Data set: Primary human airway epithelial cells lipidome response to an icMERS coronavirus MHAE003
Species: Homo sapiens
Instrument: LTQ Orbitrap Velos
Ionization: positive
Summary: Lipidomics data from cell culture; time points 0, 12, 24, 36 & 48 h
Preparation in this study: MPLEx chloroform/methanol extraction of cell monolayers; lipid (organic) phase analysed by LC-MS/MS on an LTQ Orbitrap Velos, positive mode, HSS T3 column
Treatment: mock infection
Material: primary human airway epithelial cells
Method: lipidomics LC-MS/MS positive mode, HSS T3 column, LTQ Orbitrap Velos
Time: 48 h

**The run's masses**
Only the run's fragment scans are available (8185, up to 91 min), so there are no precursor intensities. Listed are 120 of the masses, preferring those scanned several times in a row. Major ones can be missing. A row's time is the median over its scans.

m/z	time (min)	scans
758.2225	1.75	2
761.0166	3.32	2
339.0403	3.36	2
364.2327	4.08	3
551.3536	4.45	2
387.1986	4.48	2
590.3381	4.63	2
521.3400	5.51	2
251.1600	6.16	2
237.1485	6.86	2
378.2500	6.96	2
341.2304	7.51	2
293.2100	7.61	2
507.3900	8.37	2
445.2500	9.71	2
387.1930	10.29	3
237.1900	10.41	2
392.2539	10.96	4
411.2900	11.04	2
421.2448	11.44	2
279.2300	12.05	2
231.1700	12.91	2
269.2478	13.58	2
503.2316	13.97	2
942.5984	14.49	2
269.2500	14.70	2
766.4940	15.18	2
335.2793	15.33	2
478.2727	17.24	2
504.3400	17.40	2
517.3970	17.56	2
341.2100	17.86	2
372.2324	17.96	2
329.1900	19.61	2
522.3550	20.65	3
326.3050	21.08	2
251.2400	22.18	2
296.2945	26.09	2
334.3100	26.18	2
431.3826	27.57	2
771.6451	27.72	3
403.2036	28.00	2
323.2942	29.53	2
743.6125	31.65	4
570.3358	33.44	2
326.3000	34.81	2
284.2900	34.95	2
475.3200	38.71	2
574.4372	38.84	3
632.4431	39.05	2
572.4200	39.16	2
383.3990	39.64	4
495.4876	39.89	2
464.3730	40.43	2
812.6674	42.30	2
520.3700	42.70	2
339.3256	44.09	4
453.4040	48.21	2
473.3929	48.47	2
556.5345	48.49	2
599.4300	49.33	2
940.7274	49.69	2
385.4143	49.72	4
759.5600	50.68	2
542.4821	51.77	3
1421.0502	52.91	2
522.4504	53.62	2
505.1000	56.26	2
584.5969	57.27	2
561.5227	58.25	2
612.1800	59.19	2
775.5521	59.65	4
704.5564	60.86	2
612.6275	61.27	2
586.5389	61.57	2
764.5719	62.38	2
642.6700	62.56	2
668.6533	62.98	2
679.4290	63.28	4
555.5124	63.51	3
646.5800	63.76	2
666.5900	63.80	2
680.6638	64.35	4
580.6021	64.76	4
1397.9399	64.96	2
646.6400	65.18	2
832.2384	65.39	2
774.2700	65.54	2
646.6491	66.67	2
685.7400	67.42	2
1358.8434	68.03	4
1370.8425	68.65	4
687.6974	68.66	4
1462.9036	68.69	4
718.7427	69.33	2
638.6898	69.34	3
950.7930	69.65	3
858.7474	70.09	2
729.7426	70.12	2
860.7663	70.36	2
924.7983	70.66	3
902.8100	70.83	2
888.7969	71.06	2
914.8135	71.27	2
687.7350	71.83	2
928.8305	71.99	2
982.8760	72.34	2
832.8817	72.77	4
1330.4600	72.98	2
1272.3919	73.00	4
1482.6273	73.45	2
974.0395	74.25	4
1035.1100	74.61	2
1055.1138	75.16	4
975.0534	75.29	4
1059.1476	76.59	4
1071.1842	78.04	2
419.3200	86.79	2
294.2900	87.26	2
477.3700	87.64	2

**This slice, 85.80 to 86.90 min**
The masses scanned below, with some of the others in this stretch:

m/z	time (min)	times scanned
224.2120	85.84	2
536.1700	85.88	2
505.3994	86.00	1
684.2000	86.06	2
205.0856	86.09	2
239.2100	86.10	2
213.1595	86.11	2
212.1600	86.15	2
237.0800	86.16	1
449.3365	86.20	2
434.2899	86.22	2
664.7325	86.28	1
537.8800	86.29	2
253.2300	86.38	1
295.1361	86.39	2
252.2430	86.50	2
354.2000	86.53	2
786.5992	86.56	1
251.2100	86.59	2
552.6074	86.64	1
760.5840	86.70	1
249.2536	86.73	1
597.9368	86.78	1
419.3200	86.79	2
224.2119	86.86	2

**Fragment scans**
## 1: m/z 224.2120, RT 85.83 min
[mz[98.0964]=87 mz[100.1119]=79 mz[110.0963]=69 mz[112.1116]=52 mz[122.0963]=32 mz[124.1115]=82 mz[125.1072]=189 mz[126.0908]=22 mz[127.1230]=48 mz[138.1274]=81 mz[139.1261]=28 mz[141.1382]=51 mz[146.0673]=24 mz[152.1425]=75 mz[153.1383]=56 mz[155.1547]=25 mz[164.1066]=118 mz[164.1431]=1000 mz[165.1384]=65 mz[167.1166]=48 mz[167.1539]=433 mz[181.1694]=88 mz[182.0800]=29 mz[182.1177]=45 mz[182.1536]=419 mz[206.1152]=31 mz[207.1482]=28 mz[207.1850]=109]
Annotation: C13H26N3+; most likely C13H25N3 as [M+H]+. No structure assigned.
Candidates for C13H25N3 [M+H]+, with the chance of each: CC(C)C1N2CC3(C)CN1CC(C)(C2)C3N (11%); none of these (89%)
Peak assignments: 98.0964 C6H12N+; 100.1119 C6H14N+; 110.0963 C7H12N+; 112.1116 C7H14N+; 124.1115 C8H14N+; 125.1072 C7H13N2+; 127.1230 C7H15N2+; 138.1274 C9H16N+; 141.1382 C8H17N2+; 152.1425 C10H18N+; 153.1383 C9H17N2+; 164.1431 C11H18N+; 165.1384 C10H17N2+; 167.1539 C10H19N2+; 181.1694 C11H21N2+; 207.1850 C13H23N2+

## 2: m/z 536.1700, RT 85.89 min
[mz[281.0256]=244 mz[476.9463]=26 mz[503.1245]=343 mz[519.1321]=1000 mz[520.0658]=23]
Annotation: Likely siloxane background ion. A better scan would help confirm this.

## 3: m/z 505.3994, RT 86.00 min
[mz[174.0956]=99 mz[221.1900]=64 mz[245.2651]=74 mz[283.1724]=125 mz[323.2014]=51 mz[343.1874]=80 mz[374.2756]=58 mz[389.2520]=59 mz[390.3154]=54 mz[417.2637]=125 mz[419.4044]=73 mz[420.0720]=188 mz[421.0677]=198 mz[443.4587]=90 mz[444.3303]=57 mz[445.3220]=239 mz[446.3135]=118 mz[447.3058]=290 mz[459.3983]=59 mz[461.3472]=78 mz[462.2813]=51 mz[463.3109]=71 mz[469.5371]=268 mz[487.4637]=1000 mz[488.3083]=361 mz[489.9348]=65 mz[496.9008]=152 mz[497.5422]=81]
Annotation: Best ion formula, uncertain: C30H53N2O4+. A better scan would help confirm this. Much of the strong signal is not assigned to this ion.

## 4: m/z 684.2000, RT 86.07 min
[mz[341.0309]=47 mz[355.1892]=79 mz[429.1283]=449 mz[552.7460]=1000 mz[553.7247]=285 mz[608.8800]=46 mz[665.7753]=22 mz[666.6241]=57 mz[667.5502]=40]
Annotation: Likely siloxane background ion. A better scan would help confirm this.

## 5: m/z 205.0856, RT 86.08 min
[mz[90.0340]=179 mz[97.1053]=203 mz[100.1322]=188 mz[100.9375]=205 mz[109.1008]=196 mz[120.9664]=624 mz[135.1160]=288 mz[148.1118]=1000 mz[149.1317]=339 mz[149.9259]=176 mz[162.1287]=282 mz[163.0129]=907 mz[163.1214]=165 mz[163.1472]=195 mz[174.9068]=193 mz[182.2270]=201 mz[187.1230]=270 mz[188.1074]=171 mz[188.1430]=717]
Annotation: No formula scored well. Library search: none.

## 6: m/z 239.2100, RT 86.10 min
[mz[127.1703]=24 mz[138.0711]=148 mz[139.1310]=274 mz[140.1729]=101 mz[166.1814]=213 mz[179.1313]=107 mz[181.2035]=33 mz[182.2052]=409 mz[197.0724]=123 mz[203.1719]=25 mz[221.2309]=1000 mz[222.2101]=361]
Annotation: Ion formula C14H27N2O+; adduct and structure open. A better scan would help confirm this. Much of the strong signal is not assigned to this ion.

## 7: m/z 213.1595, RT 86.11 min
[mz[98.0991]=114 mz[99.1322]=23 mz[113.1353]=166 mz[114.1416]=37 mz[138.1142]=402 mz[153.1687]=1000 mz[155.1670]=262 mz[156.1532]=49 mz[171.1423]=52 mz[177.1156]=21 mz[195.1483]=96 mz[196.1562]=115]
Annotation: Ion formula C11H21N2O2+; adduct and structure open. A better scan would help confirm this. Much of the strong signal is not assigned to this ion.

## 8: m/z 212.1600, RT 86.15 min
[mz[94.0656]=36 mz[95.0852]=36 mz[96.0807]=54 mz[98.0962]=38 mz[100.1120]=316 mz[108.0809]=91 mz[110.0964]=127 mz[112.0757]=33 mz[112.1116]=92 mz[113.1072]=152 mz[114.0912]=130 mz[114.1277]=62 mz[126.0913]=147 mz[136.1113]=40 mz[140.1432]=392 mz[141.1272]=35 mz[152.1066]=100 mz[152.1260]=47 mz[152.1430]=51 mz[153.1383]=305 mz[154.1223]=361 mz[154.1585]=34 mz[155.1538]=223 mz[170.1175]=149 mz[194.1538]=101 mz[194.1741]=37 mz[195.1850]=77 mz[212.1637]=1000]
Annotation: No formula scored well. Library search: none.

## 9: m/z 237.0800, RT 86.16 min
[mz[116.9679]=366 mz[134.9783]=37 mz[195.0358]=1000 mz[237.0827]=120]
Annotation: Likely inorganic or metal-containing ion.

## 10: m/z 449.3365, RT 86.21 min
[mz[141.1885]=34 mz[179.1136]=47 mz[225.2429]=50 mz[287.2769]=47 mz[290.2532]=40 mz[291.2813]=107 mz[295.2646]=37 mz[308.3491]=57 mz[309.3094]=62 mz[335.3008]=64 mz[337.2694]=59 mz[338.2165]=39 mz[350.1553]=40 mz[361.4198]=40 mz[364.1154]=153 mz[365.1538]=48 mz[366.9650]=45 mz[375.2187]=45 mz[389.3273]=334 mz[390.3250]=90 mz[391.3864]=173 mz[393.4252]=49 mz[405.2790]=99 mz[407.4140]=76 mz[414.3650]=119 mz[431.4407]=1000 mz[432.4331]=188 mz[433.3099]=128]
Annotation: Best ion formula, uncertain: C26H45N2O4+. A better scan would help confirm this.

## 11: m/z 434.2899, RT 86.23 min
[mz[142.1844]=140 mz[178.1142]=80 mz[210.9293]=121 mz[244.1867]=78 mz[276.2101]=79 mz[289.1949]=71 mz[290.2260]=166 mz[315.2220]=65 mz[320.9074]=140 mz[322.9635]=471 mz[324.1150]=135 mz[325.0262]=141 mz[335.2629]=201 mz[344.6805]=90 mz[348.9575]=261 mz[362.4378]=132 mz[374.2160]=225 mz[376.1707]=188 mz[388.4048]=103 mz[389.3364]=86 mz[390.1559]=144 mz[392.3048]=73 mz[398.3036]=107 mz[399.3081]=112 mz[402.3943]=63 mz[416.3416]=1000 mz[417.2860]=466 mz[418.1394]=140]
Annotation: Best ion formula, uncertain: C25H40NO5+. Much of the strong signal is not assigned to this ion.

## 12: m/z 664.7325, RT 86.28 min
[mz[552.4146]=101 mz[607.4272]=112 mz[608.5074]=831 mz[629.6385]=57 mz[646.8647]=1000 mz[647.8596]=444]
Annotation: Likely inorganic or metal-containing ion. A better scan would help confirm this.

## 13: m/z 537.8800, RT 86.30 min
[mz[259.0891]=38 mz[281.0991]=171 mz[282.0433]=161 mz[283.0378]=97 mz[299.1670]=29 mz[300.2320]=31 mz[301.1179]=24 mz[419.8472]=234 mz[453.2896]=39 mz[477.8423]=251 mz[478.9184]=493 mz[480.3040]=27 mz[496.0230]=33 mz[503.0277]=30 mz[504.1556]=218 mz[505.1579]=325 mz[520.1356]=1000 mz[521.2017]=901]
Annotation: Likely inorganic or metal-containing ion. A better scan would help confirm this.

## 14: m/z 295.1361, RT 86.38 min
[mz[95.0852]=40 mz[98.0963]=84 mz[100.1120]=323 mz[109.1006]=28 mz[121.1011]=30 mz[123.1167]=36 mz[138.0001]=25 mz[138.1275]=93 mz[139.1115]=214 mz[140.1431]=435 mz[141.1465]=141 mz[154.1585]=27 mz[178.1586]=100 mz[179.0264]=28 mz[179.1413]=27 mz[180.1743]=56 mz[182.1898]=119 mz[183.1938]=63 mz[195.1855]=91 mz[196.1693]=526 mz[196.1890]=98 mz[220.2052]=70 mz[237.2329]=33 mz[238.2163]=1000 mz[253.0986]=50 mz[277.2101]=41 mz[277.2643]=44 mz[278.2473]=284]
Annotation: Low-mass fragments fit 100.1120 C6H14N+, 98.0963 C6H12N+. No formula scored well. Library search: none.

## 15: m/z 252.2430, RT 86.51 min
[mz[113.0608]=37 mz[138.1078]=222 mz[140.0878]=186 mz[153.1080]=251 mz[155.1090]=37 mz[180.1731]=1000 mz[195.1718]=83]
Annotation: Ion formula C15H30N3+; adduct and structure open. A better scan would help confirm this.

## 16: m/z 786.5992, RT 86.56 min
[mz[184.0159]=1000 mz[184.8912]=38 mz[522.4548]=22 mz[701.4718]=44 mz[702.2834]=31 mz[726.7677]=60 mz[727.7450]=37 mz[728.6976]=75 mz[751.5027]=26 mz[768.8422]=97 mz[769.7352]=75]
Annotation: Best ion formula, uncertain: C44H85NO8P+. Likely class: Glycerophospholipids.
Peak assignments: 184.0159 C7H7NO3P+

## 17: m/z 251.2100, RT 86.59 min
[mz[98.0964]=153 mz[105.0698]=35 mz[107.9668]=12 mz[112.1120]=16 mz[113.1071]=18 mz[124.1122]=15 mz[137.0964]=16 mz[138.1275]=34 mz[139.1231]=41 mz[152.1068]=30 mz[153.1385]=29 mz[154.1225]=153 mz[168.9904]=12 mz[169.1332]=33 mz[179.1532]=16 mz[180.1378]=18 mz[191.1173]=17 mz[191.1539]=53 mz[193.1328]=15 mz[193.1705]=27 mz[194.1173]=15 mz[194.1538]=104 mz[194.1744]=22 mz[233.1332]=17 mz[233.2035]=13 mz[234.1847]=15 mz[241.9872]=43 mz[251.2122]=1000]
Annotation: Candidate ion formulas, none certain: C15H27N2O+ 0.75. Top candidate: [M+H]+ of C15H26N2O. Assuming C15H27N2O+: assigned ions: 234.1847 C15H24NO+, 194.1538 C12H20NO+, 193.1705 C12H21N2+, 193.1328 C11H17N2O+, 191.1539 C12H19N2+, 180.1378 C11H18NO+, 179.1532 C11H19N2+, 169.1332 C9H17N2O+, 154.1225 C9H16NO+, 153.1385 C9H17N2+, 152.1068 C9H14NO+, 139.1231 C8H15N2+, 138.1275 C9H16N+, 137.0964 C9H13O+, 124.1122 C8H14N+, 113.1071 C6H13N2+, 112.1120 C7H14N+, 105.0698 C8H9+, 98.0964 C6H12N+. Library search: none.

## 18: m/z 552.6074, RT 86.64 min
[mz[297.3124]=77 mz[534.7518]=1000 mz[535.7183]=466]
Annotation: Best ion formula, uncertain: C37H78NO+.

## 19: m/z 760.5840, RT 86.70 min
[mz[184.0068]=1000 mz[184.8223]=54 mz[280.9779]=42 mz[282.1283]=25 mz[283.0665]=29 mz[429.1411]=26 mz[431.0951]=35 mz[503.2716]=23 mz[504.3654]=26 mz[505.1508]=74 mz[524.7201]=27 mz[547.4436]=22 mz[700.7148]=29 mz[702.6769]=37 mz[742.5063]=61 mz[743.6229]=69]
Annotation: Best ion formula, uncertain: C42H83NO8P+. Likely class: Glycerophospholipids.

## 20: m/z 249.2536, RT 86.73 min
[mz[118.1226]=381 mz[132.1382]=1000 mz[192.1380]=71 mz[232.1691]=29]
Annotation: Low-mass fragments fit 132.1382 C7H18NO+, 118.1226 C6H16NO+. No formula scored well. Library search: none.

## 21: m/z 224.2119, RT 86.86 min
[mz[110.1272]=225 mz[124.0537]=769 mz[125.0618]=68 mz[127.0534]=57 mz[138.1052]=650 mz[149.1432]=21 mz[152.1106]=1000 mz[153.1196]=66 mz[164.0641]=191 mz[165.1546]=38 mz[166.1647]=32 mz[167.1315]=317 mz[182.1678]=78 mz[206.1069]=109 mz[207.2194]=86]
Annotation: Ion formula C13H26N3+; adduct and structure open. A better scan would help confirm this. Much of the strong signal is not assigned to this ion.

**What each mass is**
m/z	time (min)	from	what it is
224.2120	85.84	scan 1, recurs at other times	probably C13H25N3 [M+H]+ (perhaps background, or a peak's tail)
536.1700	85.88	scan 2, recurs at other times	probably a siloxane background ion (perhaps background, or a peak's tail)
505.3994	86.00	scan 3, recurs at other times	tentatively C30H53N2O4+ (the spectrum may be mixed) (perhaps background, or a peak's tail)
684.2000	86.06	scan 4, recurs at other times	probably a siloxane background ion (perhaps background, or a peak's tail)
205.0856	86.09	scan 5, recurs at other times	no label (perhaps background, or a peak's tail)
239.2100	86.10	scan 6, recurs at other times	probably C14H27N2O+ (the spectrum may be mixed) (perhaps background, or a peak's tail)
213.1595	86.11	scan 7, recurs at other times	probably C11H21N2O2+ (the spectrum may be mixed) (perhaps background, or a peak's tail)
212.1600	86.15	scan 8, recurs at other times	no label (perhaps background, or a peak's tail)
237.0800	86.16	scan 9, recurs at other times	probably an inorganic or metal-containing ion (perhaps background, or a peak's tail)
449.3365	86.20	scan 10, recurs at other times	tentatively C26H45N2O4+ (perhaps background, or a peak's tail)
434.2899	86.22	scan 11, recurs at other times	tentatively C25H40NO5+ (the spectrum may be mixed) (perhaps background, or a peak's tail)
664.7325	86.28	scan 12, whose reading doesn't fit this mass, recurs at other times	no label (perhaps background, or a peak's tail)
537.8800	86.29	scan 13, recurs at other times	probably an inorganic or metal-containing ion (perhaps background, or a peak's tail)
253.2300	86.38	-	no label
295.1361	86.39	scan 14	no label
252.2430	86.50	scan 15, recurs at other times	probably C15H30N3+ (perhaps background, or a peak's tail)
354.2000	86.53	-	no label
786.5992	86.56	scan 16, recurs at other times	tentatively C44H85NO8P+ (perhaps background, or a peak's tail)
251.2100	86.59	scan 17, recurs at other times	no label (perhaps background, or a peak's tail)
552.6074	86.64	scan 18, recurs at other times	tentatively C37H78NO+ (perhaps background, or a peak's tail)
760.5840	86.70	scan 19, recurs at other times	tentatively C42H83NO8P+ (perhaps background, or a peak's tail)
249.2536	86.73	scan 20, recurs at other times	no label (perhaps background, or a peak's tail)
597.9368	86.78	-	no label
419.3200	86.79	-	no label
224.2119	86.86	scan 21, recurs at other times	probably C13H26N3+ (the spectrum may be mixed) (perhaps background, or a peak's tail)